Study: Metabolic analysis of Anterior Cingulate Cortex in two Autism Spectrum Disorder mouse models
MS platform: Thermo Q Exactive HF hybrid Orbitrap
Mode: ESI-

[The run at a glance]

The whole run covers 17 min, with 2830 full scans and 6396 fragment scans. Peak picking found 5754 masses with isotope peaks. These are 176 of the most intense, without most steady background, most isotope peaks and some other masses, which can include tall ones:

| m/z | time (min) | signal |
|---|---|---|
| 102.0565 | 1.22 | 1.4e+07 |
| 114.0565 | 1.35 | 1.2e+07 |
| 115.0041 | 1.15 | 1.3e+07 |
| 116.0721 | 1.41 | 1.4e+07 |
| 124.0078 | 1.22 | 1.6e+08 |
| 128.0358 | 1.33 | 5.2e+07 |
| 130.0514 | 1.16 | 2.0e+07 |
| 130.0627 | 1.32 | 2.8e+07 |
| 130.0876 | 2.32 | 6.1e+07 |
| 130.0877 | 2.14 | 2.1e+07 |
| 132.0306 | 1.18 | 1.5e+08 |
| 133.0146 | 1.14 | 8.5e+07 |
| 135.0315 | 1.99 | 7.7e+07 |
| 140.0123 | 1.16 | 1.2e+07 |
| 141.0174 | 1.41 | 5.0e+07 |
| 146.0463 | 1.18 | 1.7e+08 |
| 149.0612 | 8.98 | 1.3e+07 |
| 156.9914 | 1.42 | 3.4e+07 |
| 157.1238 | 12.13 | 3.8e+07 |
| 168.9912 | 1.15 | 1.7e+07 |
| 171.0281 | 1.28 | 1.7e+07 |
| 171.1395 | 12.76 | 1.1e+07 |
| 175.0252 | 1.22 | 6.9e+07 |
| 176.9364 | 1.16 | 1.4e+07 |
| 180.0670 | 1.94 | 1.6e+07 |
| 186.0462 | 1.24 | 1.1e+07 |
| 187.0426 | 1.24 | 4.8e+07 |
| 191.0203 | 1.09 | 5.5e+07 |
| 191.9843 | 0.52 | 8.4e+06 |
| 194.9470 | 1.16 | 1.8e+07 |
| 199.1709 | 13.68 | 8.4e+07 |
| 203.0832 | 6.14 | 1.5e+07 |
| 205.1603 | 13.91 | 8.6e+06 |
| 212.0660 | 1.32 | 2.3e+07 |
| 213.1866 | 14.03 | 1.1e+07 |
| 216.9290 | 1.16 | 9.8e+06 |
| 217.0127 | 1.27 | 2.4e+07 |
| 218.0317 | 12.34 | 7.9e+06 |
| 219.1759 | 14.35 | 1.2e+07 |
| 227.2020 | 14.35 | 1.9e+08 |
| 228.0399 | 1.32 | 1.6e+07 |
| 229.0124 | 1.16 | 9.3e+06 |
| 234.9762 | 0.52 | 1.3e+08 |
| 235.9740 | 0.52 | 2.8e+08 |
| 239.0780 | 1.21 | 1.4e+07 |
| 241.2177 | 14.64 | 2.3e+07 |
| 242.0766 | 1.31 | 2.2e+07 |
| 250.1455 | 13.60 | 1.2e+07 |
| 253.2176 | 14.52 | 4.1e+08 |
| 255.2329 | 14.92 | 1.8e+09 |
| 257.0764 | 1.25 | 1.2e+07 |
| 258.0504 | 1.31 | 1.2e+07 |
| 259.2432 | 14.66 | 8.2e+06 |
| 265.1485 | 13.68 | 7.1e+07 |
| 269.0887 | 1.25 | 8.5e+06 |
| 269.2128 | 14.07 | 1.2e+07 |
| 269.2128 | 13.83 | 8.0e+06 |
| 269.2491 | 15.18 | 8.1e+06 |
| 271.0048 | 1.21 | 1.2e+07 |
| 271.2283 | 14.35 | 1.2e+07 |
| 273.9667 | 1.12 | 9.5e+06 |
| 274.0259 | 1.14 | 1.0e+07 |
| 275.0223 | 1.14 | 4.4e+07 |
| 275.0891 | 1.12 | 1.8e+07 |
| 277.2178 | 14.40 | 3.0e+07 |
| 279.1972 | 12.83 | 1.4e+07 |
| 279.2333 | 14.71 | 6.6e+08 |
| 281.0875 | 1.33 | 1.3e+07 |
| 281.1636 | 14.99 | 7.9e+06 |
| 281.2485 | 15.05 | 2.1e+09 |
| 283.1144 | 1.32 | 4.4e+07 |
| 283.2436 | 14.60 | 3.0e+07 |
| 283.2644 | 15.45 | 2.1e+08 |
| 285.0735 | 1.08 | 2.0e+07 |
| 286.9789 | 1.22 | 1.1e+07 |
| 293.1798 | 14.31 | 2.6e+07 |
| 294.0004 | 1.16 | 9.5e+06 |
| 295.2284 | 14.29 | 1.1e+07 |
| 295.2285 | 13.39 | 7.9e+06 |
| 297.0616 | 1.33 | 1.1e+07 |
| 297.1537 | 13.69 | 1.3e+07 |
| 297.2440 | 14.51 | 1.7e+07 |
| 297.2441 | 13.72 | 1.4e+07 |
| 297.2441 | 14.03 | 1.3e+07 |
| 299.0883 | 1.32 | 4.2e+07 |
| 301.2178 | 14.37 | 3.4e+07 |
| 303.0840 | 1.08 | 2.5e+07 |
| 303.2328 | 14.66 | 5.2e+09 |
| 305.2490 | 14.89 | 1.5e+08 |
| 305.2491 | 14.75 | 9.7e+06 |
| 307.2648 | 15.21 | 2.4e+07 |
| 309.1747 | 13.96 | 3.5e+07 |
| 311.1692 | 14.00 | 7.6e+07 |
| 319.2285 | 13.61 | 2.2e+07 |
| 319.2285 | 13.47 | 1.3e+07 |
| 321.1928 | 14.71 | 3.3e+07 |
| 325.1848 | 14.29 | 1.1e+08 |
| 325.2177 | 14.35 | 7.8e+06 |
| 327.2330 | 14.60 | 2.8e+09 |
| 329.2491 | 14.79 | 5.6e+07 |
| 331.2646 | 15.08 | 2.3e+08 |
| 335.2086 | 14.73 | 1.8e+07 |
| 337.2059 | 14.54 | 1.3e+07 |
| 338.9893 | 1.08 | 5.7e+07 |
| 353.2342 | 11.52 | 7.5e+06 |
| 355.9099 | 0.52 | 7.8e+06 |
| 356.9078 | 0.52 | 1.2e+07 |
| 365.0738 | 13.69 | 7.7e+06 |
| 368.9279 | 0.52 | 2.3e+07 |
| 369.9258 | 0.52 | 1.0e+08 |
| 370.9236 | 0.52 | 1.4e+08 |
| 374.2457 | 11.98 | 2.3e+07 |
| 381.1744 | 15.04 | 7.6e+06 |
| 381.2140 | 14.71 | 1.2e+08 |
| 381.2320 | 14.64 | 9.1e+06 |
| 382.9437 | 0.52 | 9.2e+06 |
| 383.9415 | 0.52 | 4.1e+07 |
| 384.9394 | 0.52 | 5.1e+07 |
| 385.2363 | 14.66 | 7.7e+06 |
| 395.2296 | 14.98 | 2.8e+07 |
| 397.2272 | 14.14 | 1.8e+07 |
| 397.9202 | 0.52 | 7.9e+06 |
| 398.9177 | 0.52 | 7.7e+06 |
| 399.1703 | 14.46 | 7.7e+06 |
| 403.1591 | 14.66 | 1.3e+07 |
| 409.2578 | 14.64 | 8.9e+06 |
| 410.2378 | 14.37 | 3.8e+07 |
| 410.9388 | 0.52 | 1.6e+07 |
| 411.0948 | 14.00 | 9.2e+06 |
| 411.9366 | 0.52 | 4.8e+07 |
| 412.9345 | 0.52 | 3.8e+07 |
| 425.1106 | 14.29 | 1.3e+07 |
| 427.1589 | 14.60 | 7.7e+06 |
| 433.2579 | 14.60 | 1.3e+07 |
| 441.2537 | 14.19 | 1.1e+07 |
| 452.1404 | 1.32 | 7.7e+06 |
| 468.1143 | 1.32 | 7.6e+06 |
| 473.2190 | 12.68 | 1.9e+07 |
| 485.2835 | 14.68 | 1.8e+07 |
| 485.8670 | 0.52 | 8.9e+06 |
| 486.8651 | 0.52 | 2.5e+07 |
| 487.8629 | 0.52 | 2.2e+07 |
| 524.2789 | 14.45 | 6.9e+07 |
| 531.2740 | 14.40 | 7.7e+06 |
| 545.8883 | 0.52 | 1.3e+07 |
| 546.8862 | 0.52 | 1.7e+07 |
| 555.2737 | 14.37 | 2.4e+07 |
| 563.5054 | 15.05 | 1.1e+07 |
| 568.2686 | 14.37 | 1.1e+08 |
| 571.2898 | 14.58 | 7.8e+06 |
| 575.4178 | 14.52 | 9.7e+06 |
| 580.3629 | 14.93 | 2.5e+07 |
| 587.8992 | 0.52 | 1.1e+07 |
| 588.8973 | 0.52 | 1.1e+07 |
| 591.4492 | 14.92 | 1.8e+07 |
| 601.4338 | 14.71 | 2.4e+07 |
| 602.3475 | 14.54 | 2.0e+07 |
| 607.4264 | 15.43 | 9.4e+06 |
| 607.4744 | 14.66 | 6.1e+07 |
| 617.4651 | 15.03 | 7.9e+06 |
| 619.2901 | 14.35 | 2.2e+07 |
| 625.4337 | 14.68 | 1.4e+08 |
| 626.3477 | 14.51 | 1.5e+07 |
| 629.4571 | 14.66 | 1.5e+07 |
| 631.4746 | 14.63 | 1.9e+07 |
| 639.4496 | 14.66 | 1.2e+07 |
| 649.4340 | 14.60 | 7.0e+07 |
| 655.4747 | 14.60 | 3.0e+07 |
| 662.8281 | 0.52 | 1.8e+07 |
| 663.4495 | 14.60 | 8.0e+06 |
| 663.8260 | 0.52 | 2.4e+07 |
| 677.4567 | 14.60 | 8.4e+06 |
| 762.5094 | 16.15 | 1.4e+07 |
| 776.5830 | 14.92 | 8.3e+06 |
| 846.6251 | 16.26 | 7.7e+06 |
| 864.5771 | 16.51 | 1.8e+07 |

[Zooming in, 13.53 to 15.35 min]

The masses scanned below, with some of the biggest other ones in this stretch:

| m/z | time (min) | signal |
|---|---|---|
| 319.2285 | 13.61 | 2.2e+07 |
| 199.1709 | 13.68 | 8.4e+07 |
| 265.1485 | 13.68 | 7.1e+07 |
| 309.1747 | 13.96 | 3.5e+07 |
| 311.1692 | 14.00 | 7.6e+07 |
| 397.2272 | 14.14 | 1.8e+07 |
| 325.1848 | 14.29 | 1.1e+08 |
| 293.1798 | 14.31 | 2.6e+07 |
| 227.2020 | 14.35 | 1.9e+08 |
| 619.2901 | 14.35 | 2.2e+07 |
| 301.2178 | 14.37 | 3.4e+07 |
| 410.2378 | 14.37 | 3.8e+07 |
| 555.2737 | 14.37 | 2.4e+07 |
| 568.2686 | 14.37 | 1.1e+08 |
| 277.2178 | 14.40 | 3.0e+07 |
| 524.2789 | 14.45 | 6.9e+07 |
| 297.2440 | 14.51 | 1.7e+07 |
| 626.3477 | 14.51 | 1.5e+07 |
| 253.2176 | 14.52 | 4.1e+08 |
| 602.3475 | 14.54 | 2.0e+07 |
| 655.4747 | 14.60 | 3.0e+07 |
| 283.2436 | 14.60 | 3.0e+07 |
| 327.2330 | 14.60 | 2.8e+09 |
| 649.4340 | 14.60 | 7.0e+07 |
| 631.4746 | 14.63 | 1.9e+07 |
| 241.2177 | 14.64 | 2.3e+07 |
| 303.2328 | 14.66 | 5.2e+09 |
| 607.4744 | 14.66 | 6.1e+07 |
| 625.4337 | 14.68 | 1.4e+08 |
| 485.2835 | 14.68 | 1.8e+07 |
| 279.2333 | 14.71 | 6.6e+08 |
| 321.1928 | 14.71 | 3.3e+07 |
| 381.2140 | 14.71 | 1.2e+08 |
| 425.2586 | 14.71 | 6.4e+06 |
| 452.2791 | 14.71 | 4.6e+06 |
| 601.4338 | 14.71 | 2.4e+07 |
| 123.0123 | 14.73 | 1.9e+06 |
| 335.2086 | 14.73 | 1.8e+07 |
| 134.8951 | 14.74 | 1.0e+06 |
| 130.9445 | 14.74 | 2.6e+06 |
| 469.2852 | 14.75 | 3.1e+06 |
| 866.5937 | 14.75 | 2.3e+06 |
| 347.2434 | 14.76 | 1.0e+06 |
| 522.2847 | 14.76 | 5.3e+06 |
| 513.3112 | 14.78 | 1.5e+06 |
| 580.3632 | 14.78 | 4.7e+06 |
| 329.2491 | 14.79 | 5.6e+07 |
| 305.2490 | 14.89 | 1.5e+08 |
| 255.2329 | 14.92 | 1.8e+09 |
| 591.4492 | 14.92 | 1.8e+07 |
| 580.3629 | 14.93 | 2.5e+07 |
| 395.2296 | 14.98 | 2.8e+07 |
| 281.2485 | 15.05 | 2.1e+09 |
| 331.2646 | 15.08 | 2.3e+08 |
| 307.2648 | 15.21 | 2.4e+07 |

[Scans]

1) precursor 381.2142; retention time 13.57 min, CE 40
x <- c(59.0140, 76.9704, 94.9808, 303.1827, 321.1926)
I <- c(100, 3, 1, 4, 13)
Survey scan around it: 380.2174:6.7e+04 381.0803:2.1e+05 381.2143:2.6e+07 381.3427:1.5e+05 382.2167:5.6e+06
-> Precursor loses C2H4O2 to 321.1926. Ranked ion formulas (unconfirmed): C17H33O9- 0.87. Under C17H33O9-: assigned product ions: 321.1926 C15H29O7-, 59.0140 C2H3O2-. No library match.

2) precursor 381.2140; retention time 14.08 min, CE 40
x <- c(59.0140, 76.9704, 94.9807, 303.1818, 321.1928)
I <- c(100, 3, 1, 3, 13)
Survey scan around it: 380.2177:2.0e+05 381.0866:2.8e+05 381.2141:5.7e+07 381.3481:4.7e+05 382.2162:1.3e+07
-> Level 4: C17H33O9-.
Peaks:
  59.0140: C2H3O2-
  321.1928: C15H29O7- (loss of C2H4O2)

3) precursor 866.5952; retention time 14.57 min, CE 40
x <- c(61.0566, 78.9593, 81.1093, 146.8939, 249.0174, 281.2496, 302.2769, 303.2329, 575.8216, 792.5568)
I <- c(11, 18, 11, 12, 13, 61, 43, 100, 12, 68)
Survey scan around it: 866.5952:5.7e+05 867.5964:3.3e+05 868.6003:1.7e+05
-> phosphatidylcholine; PC 18:1_20:4; C46H82NO8P; [M+CH3COO]-.
Peaks:
  78.9593: O3P-
  249.0174: C8H10O7P-
  281.2496: C18H33O2-
  303.2329: C20H31O2-
  792.5568: C45H79NO8P- (loss of C3H6O2)

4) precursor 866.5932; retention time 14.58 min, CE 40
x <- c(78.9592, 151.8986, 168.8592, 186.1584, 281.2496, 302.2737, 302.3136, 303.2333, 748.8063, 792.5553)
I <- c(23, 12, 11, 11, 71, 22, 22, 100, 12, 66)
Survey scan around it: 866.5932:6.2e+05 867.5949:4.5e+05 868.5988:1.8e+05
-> phosphatidylcholine; PC 18:1_20:4; C46H82NO8P; [M+CH3COO]-.
Peaks:
  78.9592: O3P-
  281.2496: C18H33O2-
  303.2333: C20H31O2-
  792.5553: C45H79NO8P- (loss of C3H6O2)

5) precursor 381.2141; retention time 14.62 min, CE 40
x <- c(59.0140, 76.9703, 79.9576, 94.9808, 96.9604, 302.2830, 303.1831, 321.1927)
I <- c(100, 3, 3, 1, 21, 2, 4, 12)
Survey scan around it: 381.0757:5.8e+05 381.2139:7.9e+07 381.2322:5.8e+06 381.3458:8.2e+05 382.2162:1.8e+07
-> Best ion formula, uncertain: C17H33O9-.
Peaks:
  59.0140: C2H3O2-
  321.1927: C15H29O7- (loss of C2H4O2)

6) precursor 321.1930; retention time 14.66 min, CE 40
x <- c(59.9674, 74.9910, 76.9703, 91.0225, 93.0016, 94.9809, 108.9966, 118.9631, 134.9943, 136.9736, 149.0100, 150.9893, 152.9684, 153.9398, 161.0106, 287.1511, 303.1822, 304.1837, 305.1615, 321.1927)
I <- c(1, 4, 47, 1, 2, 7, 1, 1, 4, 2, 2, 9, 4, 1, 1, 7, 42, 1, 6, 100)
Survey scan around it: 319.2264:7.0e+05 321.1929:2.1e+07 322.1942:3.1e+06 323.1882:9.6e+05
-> This mass peaks at the same time as that of scan 2, which has this ion among its fragments, so it may be a piece formed before the scan. From this scan alone: Best ion formula, uncertain: C15H29O7-. This ion alone may not settle the call.
Peaks:
  134.9943: C3H3O6-
  149.0100: C4H5O6-
  287.1511: C14H23O6-
  303.1822: C15H27O6- (loss of H2O)
  305.1615: C14H25O7- (loss of CH4)
  321.1927: precursor

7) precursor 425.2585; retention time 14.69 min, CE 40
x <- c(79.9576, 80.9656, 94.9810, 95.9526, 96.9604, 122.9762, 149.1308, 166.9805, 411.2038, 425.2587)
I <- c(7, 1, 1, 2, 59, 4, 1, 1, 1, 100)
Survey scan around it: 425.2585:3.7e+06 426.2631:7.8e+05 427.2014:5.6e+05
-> Tentatively 2-[2-(2-tetradecoxyethoxy)ethoxy]ethyl hydrogen sulfate, CCCCCCCCCCCCCCOCCOCCOCCOS(=O)(=O)O or a related isomer (C20H42O7S, [M-H]-). Class: Organic sulfuric acids and derivatives.
Peaks:
  96.9604: HO4S-
  122.9762: C2H3O4S-
  425.2587: precursor

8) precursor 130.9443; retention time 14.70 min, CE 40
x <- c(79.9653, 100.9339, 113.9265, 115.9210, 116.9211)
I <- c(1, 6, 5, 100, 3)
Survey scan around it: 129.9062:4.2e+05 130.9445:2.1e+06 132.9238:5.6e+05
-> Likely inorganic or metal-containing ion.

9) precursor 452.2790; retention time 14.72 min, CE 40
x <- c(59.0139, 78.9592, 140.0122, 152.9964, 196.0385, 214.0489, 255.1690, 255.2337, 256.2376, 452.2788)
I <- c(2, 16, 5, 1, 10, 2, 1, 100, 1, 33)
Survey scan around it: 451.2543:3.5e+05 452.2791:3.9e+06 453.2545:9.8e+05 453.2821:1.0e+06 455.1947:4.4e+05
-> LPE 16:0, C21H44NO7P, [M-H]-; lysophosphatidylethanolamine by its class-specific fragments. Branching and the place of the chain on the backbone are not determined.
Peaks:
  78.9592: O3P-
  140.0122: C2H7NO4P-
  196.0385: C5H11NO5P-
  255.2337: C16H31O2-
  452.2788: precursor

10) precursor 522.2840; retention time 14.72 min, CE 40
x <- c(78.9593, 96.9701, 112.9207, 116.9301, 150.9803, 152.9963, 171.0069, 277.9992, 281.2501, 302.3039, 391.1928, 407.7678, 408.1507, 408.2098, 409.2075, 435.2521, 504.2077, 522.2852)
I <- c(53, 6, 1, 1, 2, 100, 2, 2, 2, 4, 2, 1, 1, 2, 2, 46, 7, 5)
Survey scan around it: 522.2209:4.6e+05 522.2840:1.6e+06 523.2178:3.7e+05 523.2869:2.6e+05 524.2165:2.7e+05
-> Likely the lipid LPS 18:1 (C24H46NO9P, [M-H]-).
Peaks:
  78.9593: O3P-
  96.9701: H2O4P-
  152.9963: C3H6O5P-
  435.2521: C21H40O7P- (loss of C3H5NO2)
  522.2852: precursor

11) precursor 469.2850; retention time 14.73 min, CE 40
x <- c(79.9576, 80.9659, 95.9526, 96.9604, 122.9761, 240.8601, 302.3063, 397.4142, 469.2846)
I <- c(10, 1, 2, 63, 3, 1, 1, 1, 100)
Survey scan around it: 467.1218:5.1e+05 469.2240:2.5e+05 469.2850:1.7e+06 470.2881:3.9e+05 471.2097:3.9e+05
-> Composition C22H45O8S-; not identified further. Class: Organic sulfuric acids and derivatives.
Peaks:
  96.9604: HO4S-
  122.9761: C2H3O4S-
  469.2846: precursor

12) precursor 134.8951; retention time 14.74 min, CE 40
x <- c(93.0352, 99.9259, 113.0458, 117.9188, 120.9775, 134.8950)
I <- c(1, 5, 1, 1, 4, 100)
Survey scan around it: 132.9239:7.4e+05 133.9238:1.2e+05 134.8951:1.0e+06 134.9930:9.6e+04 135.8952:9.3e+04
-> Likely inorganic or metal-containing ion.

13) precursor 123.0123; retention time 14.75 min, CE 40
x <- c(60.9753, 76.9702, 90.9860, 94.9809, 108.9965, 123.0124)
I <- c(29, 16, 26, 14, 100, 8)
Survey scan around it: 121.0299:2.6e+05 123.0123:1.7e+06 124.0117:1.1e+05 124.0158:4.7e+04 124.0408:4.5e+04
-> Best ion formula, uncertain: C3H7O3S-.
Peaks:
  60.9753: CHOS- (loss of C2H6O2)
  76.9702: CHO2S- (loss of C2H6O)
  90.9860: C2H3O2S- (loss of CH4O)
  94.9809: CH3O3S- (loss of C2H4)
  108.9965: C2H5O3S- (loss of CH2)
  123.0124: precursor

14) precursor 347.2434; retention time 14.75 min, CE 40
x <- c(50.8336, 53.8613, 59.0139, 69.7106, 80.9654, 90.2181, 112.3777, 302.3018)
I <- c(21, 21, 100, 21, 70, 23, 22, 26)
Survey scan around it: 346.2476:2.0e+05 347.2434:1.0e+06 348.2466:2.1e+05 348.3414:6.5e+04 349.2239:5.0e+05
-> Best ion formula, uncertain: C18H35O6-. A better scan would help confirm this. Some main peaks are unassigned, so the spectrum may be mixed.

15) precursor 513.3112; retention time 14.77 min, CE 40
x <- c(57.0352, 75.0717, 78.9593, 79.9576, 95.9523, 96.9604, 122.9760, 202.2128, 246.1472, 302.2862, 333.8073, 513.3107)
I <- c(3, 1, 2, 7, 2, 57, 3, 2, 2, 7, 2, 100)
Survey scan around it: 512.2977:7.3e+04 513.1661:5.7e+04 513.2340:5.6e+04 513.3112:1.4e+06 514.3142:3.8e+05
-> Tentatively CCCCCCCCCCCCCCOCCOCCOCCOCCOCCOS(=O)(=O)O or a related isomer (C24H50O9S, [M-H]-). Class: Organic sulfuric acids and derivatives.
Peaks:
  57.0352: C3H5O-
  96.9604: HO4S-
  122.9760: C2H3O4S-
  513.3107: precursor
Chance of each structure for C24H50O9S [M-H]-:
  CCCCCCCCCCCCCCOCCOCCOCCOCCOCCOS(=O)(=O)O 0.26
  CCCCCCCCCCCCOCC(C)OCC(C)OCCOCCOCCOS(=O)(=O)O (in silico) 0.04
  something else 0.70

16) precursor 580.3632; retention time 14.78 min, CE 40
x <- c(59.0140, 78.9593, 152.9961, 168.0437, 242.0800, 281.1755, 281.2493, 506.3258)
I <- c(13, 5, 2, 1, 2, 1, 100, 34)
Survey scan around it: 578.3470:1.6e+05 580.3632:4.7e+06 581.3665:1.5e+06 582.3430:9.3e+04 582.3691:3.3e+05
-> Composition C28H55NO9P-; not identified further. Class: Glycerophospholipids.
Peaks:
  59.0140: C2H3O2-
  78.9593: O3P-
  281.2493: C18H33O2-
  506.3258: C25H49NO7P- (loss of C3H6O2)

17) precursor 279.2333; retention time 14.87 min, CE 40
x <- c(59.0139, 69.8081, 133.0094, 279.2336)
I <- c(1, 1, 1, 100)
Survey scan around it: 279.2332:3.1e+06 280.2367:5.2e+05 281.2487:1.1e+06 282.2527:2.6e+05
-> Composition C18H31O2-; not identified further. This ion alone may not settle the call.

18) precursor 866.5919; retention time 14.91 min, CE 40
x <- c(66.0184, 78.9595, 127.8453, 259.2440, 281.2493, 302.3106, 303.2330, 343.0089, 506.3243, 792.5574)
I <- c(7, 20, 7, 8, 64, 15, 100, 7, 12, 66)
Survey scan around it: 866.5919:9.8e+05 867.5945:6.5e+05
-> [M+CH3COO]- of PC 18:1_20:4, C46H82NO8P (rule-based lipid annotation).
Peaks:
  78.9595: O3P-
  259.2440: C19H31-
  281.2493: C18H33O2-
  303.2330: C20H31O2-
  792.5574: C45H79NO8P- (loss of C3H6O2)

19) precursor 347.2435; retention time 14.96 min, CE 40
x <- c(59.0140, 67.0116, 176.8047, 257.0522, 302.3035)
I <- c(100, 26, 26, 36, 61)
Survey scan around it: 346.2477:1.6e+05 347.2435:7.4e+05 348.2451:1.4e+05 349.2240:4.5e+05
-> Best ion formula, uncertain: C18H35O6-. A better scan would help confirm this. Some main peaks are unassigned, so the spectrum may be mixed.

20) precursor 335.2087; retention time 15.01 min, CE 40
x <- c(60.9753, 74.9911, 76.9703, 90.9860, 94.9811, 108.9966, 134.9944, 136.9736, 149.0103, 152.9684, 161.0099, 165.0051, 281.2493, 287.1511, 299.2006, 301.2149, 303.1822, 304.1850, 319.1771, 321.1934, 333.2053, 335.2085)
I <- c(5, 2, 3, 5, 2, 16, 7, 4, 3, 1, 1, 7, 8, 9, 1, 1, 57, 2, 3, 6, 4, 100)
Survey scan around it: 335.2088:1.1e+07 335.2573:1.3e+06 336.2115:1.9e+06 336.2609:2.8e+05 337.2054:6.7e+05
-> Best ion formula, uncertain: C16H31O7-. This ion alone may not settle the call.
Peaks:
  134.9944: C3H3O6-
  149.0103: C4H5O6-
  165.0051: C4H5O7-
  287.1511: C14H23O6-
  303.1822: C15H27O6- (loss of CH4O)
  319.1771: C15H27O7- (loss of CH4)
  321.1934: C15H29O7- (loss of CH2)

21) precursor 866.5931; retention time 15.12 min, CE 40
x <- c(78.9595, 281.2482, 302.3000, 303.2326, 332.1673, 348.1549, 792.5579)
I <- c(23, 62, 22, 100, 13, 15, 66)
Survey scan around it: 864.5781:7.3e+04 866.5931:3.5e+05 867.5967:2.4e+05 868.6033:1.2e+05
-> phosphatidylcholine; PC 18:1_20:4; C46H82NO8P; [M+CH3COO]-. Chain lengths come from the fragments; sn-positions and double-bond positions are open.
Peaks:
  78.9595: O3P-
  332.1673: C22H22NO2-
  792.5579: C45H79NO8P- (loss of C3H6O2)

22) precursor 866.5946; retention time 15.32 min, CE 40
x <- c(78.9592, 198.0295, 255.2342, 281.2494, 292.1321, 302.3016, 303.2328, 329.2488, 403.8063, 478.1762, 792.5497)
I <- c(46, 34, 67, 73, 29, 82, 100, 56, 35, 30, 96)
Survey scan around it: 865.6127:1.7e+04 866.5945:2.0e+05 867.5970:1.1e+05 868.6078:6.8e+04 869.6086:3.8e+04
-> Ion C48H85NO10P-, likely [M+CH3COO]- of C46H82NO8P; structure open. Class: Glycerophospholipids.
Peaks:
  78.9592: O3P-
  255.2342: C16H31O2-
  281.2494: C18H33O2-
  292.1321: C12H23NO5P-
  303.2328: C20H31O2-
  329.2488: C22H33O2-

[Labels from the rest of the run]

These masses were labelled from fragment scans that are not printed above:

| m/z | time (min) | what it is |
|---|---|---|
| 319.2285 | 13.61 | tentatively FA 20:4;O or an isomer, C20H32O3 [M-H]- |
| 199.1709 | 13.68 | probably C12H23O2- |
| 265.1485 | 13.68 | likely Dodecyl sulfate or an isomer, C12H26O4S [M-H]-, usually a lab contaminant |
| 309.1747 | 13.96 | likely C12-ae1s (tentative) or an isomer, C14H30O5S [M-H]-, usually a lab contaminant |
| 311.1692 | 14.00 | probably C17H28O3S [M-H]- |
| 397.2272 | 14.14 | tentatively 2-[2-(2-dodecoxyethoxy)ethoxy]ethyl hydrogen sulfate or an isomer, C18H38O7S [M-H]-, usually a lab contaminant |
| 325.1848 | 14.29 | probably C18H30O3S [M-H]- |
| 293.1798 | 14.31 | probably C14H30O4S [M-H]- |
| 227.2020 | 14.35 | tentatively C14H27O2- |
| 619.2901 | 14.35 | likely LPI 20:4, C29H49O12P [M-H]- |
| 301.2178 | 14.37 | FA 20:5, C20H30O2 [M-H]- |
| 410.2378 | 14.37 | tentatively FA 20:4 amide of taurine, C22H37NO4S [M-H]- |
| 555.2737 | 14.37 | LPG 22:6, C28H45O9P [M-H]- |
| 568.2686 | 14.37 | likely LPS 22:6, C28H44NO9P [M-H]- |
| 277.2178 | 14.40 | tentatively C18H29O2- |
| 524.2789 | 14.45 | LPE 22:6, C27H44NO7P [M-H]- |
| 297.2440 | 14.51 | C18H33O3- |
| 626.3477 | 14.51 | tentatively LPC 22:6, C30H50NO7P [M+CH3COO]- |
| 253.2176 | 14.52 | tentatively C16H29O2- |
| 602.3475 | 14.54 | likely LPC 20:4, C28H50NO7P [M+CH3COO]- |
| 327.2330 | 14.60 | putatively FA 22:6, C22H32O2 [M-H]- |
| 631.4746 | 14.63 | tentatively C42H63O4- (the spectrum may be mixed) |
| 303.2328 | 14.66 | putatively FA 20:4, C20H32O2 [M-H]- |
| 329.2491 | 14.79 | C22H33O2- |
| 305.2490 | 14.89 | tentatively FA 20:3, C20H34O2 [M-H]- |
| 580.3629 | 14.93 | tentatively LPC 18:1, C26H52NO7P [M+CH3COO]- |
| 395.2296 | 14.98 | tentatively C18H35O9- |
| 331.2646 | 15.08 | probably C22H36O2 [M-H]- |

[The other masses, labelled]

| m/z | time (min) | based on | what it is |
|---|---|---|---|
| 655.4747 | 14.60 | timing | probably [2M-H]- of the molecule that gives 327.2330 (putatively FA 22:6) |
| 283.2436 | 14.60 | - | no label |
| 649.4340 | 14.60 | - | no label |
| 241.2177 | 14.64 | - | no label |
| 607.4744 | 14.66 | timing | probably [2M-H]- of the molecule that gives 303.2328 (putatively FA 20:4) |
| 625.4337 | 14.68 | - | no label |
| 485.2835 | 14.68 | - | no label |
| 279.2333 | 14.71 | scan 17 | probably C18H31O2- |
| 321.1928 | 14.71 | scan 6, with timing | C15H29O7-, probably an in-source fragment of the molecule that gives 381.2140 (C17H33O9-) |
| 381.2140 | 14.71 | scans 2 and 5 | C17H33O9- |
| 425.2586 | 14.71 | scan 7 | tentatively 2-[2-(2-tetradecoxyethoxy)ethoxy]ethyl hydrogen sulfate or an isomer, C20H42O7S [M-H]-, usually a lab contaminant |
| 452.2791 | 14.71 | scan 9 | LPE 16:0, C21H44NO7P [M-H]- |
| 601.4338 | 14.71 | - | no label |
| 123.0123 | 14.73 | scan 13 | tentatively C3H7O3S- |
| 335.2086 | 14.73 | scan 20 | tentatively C16H31O7- |
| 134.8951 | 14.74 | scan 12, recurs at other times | probably an inorganic or metal-containing ion (perhaps background, or a peak's tail) |
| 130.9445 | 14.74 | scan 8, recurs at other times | probably an inorganic or metal-containing ion (perhaps background, or a peak's tail) |
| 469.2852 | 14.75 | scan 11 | C22H45O8S- |
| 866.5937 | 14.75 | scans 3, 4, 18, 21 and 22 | PC 18:1_20:4, C46H82NO8P [M+CH3COO]- |
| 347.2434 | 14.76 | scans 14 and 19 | tentatively C18H35O6- (the spectrum may be mixed) |
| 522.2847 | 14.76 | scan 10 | likely LPS 18:1, C24H46NO9P [M-H]- |
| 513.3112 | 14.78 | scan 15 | tentatively CCCCCCCCCCCCCCOCCOCCOCCOCCOCCOS(=O)(=O)O or an isomer, C24H50O9S [M-H]-, usually a lab contaminant |
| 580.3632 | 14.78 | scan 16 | C28H55NO9P- |
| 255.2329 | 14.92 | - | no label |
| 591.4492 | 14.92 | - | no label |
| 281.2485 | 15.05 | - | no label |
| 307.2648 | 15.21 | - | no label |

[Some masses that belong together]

- At 14.60 min, 2 masses probably come from one molecule, putatively FA 22:6 (C22H32O2): 327.2330 [M-H]- and 655.4747 [2M-H]-.
- At 14.66 min, 2 masses probably come from one molecule, putatively FA 20:4 (C20H32O2): 303.2328 [M-H]- and 607.4744 [2M-H]-.